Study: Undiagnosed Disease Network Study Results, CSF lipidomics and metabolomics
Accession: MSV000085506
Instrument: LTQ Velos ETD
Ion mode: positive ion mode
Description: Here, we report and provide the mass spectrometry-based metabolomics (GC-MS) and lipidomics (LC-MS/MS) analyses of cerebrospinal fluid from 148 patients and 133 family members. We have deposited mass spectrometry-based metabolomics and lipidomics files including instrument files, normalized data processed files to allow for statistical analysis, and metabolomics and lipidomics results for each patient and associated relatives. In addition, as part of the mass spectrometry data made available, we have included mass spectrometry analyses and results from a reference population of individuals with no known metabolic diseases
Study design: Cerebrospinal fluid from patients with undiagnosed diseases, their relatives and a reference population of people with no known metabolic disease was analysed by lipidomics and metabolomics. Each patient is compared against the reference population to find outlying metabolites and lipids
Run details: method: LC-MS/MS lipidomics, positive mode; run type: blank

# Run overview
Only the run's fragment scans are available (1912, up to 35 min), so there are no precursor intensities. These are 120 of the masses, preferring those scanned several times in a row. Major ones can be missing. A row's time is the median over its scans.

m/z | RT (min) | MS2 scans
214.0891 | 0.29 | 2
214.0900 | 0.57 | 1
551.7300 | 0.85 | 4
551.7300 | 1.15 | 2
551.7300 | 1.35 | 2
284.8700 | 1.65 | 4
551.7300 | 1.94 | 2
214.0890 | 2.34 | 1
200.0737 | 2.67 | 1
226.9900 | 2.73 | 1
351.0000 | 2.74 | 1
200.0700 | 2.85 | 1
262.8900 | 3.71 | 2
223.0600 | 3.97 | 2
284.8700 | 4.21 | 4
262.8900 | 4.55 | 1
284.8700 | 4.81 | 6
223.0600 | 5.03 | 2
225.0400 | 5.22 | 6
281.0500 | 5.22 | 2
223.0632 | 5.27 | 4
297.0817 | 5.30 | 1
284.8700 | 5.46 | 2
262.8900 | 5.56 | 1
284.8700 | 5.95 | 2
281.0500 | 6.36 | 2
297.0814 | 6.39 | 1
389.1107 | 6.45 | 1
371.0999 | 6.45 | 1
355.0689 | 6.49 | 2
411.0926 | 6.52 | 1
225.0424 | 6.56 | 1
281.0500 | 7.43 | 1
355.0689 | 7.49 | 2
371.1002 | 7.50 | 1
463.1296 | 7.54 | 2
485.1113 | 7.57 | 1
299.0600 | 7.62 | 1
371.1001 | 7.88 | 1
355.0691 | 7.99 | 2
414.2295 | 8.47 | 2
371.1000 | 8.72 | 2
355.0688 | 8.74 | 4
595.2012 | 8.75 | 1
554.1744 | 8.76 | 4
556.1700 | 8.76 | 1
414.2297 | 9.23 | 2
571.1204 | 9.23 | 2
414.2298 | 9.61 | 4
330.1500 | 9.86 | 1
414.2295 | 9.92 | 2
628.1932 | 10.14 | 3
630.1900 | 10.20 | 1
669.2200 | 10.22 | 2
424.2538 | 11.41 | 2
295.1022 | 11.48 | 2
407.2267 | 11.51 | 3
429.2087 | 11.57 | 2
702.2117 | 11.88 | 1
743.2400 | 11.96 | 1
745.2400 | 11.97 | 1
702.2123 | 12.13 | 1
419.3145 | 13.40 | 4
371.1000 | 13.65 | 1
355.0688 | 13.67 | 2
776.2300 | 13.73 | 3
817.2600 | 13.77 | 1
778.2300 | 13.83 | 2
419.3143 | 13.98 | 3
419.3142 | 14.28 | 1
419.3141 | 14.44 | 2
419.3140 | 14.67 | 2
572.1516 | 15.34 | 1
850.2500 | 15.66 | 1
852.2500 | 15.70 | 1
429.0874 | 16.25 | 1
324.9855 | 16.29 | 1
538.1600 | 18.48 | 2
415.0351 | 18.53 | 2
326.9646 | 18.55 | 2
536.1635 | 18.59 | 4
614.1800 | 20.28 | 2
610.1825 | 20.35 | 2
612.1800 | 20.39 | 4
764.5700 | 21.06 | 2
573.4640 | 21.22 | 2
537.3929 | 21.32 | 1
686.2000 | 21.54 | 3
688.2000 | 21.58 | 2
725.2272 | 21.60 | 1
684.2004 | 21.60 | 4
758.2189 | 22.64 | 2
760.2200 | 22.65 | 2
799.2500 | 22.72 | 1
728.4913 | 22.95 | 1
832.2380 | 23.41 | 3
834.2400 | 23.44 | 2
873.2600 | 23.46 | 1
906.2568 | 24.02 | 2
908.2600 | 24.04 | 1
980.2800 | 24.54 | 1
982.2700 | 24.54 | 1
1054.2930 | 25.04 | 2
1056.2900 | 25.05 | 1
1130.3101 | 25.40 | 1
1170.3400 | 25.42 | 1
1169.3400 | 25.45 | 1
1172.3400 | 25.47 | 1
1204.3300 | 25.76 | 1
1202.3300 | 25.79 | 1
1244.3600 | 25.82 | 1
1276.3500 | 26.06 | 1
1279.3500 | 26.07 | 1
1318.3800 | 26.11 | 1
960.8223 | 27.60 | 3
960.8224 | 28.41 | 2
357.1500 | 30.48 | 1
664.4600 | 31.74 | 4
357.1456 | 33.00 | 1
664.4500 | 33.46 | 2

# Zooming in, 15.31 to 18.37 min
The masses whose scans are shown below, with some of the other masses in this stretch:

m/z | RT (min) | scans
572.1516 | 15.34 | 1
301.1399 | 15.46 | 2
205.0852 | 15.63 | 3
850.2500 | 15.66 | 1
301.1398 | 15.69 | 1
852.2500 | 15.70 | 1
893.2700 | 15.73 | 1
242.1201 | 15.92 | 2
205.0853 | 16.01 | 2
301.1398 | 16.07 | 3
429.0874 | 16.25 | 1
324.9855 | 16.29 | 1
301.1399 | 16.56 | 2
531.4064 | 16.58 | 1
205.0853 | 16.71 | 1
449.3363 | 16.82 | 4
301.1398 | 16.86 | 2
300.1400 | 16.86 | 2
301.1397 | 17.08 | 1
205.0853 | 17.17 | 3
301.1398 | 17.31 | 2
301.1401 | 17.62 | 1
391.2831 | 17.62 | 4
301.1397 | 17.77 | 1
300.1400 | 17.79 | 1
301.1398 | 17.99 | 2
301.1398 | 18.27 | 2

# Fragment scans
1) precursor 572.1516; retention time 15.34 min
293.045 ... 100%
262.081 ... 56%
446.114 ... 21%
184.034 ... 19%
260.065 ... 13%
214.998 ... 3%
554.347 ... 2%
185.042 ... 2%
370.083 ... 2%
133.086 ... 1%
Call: Best ion formula, uncertain: C36H30NS3+.
Possible structures for C36H26S3 [M+NH4]+ (probability):
- c1ccc(Sc2ccc(-c3ccc(Sc4ccc(-c5ccc(Sc6ccccc6)cc5)cc4)cc3)cc2)cc1, p=48%
- none of these, p=52%

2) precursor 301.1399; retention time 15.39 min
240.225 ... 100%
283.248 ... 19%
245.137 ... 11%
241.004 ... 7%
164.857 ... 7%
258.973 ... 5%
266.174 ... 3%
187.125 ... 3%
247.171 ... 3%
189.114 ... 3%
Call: Composition C16H22NaO4+; not identified further. Another ion of the same compound would help confirm this.

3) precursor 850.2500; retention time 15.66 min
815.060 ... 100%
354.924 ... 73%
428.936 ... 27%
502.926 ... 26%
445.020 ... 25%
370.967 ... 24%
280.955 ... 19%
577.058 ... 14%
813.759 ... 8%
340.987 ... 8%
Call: Likely siloxane background ion. A better scan would help confirm this.

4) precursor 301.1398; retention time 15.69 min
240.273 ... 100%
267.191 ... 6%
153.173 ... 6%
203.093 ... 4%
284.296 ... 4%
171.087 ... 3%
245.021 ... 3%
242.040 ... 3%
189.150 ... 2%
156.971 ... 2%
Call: Composition C16H22NaO4+; not identified further. Another ion of the same compound would help confirm this.

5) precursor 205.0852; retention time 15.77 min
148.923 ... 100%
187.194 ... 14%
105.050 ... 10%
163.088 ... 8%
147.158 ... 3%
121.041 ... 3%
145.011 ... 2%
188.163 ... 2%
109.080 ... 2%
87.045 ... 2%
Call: Best ion formula, uncertain: C12H13O3+. A better scan would help confirm this. Some main peaks are unassigned, so the spectrum may be mixed.

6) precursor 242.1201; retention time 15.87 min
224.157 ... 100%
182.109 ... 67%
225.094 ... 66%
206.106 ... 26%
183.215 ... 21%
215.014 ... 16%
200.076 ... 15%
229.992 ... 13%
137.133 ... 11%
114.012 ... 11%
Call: Best ion formula, uncertain: C12H20NO2S+. Some main peaks are unassigned, so the spectrum may be mixed.

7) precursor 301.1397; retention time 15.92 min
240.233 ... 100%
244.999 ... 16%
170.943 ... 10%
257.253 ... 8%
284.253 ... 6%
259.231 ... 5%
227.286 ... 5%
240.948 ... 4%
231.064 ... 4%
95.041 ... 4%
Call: Composition C16H22NaO4+; not identified further. Another ion of the same compound would help confirm this.

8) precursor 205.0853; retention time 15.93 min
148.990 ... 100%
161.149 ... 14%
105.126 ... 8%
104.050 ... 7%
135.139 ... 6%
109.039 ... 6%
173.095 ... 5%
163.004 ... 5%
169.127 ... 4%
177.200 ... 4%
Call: Best ion formula, uncertain: C12H13O3+. A better scan would help confirm this. Some main peaks are unassigned, so the spectrum may be mixed.

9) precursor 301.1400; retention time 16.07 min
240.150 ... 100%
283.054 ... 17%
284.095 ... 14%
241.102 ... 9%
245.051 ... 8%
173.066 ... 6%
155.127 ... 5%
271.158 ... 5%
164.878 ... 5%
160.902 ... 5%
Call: Likely formula C16H22O4 ([M+Na]+, ion C16H22NaO4+). Class: Benzene and substituted derivatives. Another ion of the same compound would help confirm this.

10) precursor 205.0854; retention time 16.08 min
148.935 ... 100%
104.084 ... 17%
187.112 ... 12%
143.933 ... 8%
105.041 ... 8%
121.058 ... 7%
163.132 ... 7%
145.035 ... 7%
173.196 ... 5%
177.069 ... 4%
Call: Best ion formula, uncertain: C12H13O3+. A better scan would help confirm this. Some main peaks are unassigned, so the spectrum may be mixed.

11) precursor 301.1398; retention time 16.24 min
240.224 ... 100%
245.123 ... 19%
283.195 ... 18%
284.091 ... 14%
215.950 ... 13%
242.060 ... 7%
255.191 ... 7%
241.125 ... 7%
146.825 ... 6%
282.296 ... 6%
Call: Best ion formula, uncertain: C16H22NaO4+. Another ion of the same compound would help confirm this.

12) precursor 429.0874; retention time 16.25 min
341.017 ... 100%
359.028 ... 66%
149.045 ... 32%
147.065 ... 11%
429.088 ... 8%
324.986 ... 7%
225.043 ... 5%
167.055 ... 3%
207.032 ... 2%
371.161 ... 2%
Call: Likely siloxane background ion.

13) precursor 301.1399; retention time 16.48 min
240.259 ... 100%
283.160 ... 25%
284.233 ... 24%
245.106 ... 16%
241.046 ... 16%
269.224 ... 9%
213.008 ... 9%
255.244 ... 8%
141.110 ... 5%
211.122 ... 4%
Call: Composition C16H22NaO4+; not identified further. Another ion of the same compound would help confirm this.

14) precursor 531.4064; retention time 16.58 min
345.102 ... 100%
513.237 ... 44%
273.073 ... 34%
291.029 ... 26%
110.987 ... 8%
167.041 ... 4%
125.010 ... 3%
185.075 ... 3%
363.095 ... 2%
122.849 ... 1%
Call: Best ion formula, uncertain: C30H59O5S+. A better scan would help confirm this. Some main peaks are unassigned, so the spectrum may be mixed.

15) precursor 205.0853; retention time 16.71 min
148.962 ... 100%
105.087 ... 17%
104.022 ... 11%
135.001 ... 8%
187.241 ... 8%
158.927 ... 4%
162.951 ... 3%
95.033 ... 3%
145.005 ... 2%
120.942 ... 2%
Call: Best ion formula, uncertain: C12H13O3+. A better scan would help confirm this. Some main peaks are unassigned, so the spectrum may be mixed.

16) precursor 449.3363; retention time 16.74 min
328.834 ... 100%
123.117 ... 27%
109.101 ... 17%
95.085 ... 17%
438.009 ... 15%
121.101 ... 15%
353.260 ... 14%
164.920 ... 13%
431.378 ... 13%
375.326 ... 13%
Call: Best ion formula, uncertain: C26H45N2O4+. A better scan would help confirm this.

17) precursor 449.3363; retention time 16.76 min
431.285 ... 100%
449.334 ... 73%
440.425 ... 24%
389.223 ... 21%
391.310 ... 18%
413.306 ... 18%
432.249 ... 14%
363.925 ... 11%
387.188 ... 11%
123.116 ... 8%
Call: Best ion formula, uncertain: C26H45N2O4+. A better scan would help confirm this. Some main peaks are unassigned, so the spectrum may be mixed.

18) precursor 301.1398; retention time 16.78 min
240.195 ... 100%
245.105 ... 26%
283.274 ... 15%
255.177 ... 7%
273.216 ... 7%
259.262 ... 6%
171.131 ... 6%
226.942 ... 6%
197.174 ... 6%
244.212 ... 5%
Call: Composition C16H22NaO4+; not identified further. Another ion of the same compound would help confirm this.

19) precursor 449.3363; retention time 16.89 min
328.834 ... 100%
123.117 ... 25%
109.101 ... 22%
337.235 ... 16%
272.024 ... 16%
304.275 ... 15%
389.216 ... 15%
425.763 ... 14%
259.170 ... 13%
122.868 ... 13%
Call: Best ion formula, uncertain: C26H45N2O4+. A better scan would help confirm this.

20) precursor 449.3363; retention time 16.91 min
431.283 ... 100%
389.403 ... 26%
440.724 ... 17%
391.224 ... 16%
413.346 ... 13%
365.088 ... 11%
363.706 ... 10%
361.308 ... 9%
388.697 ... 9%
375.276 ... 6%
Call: Best ion formula, uncertain: C26H45N2O4+. A better scan would help confirm this. Some main peaks are unassigned, so the spectrum may be mixed.

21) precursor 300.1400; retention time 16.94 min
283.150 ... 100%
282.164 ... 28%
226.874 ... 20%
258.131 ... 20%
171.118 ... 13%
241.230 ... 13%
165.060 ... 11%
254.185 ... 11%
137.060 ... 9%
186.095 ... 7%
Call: Losses from the precursor: C2H2O to 258.131. No formula scored well. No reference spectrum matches.

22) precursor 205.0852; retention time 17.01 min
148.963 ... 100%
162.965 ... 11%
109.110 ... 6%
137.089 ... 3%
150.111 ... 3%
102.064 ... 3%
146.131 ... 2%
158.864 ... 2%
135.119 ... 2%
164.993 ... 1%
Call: Best ion formula, uncertain: C12H13O3+. A better scan would help confirm this. Some main peaks are unassigned, so the spectrum may be mixed.

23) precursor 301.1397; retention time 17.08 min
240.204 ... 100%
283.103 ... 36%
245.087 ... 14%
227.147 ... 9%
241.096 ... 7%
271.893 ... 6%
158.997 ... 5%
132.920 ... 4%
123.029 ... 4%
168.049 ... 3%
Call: Best ion formula, uncertain: C16H22NaO4+. Another ion of the same compound would help confirm this.

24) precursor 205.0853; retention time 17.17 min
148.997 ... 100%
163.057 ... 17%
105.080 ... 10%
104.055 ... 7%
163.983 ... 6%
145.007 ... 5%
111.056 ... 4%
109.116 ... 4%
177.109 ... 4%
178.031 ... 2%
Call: Best ion formula, uncertain: C12H13O3+. A better scan would help confirm this. Some main peaks are unassigned, so the spectrum may be mixed.

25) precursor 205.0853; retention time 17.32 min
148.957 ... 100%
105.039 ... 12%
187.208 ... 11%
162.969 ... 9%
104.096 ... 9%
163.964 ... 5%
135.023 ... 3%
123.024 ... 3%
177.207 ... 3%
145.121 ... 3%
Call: Best ion formula, uncertain: C12H13O3+. A better scan would help confirm this. Some main peaks are unassigned, so the spectrum may be mixed.

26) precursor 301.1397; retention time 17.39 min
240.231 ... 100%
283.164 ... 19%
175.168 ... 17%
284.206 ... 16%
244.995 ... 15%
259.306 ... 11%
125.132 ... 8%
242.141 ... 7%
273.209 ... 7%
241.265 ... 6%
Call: Best ion formula, uncertain: C16H22NaO4+. A better scan would help confirm this.

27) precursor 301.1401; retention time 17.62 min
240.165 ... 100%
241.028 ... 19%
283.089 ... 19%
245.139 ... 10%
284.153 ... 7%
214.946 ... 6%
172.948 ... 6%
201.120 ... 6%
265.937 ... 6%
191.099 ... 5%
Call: Best ion formula, uncertain: C16H22NaO4+. A better scan would help confirm this.

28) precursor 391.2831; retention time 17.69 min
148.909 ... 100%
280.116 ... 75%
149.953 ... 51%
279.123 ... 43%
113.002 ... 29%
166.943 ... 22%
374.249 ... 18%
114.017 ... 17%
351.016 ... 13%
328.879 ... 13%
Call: Best ion formula, uncertain: C24H39O4+. A better scan would help confirm this. Some main peaks are unassigned, so the spectrum may be mixed.

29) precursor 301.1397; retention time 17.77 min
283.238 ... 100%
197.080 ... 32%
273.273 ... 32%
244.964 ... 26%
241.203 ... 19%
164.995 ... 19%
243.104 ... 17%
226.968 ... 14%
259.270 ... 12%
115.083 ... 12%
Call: Composition C16H22NaO4+; not identified further. Another ion of the same compound would help confirm this.

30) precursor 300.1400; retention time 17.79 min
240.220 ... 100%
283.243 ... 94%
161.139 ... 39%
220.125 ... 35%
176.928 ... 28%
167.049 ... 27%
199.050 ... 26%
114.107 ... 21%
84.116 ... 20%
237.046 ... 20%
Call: Small ions: 161.139 C6H17N4O+. No formula scored well. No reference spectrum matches.

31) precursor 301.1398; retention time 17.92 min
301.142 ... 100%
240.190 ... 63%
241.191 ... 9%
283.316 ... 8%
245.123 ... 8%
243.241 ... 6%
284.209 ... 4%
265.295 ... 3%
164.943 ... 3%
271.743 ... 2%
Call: Composition C16H22NaO4+; not identified further. Another ion of the same compound would help confirm this.

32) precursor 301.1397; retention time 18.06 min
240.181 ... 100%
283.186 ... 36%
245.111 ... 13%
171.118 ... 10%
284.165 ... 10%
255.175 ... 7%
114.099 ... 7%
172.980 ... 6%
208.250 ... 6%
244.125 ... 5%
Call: Composition C16H22NaO4+; not identified further. Another ion of the same compound would help confirm this.

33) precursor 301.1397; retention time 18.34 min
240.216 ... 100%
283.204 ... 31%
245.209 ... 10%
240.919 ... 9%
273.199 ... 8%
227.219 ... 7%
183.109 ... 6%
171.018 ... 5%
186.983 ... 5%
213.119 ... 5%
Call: Best ion formula, uncertain: C16H22NaO4+. Another ion of the same compound would help confirm this.

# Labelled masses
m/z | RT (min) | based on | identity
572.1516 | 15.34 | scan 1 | tentatively C36H30NS3+
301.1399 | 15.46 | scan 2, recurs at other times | probably C16H22NaO4+ (perhaps background, or a peak's tail)
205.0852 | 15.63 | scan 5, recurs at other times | tentatively C12H13O3+ (the spectrum may be mixed) (perhaps background, or a peak's tail)
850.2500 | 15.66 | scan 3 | probably a siloxane background ion
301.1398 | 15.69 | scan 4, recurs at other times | probably C16H22NaO4+ (perhaps background, or a peak's tail)
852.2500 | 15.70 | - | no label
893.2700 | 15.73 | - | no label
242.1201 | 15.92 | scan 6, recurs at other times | tentatively C12H20NO2S+ (the spectrum may be mixed) (perhaps background, or a peak's tail)
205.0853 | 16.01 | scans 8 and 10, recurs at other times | tentatively C12H13O3+ (the spectrum may be mixed) (perhaps background, or a peak's tail)
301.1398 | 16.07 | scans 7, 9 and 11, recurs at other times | probably C16H22O4 [M+Na]+ (perhaps background, or a peak's tail)
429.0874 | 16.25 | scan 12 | probably a siloxane background ion
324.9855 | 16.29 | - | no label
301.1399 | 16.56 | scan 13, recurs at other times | probably C16H22NaO4+ (perhaps background, or a peak's tail)
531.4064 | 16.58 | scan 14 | tentatively C30H59O5S+ (the spectrum may be mixed)
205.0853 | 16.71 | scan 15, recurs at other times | tentatively C12H13O3+ (the spectrum may be mixed) (perhaps background, or a peak's tail)
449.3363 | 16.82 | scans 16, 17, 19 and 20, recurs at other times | tentatively C26H45N2O4+ (perhaps background, or a peak's tail)
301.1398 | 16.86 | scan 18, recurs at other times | probably C16H22NaO4+ (perhaps background, or a peak's tail)
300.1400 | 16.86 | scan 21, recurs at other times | no label (perhaps background, or a peak's tail)
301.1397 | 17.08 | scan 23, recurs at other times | tentatively C16H22NaO4+ (perhaps background, or a peak's tail)
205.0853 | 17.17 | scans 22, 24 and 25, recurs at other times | tentatively C12H13O3+ (the spectrum may be mixed) (perhaps background, or a peak's tail)
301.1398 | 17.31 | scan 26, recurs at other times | tentatively C16H22NaO4+ (perhaps background, or a peak's tail)
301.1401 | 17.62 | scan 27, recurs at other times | tentatively C16H22NaO4+ (perhaps background, or a peak's tail)
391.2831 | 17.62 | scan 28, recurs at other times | tentatively C24H39O4+ (the spectrum may be mixed) (perhaps background, or a peak's tail)
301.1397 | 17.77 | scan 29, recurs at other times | probably C16H22NaO4+ (perhaps background, or a peak's tail)
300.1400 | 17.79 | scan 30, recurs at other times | no label (perhaps background, or a peak's tail)
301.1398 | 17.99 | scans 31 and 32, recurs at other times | probably C16H22NaO4+ (perhaps background, or a peak's tail)
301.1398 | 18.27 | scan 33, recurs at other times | tentatively C16H22NaO4+ (perhaps background, or a peak's tail)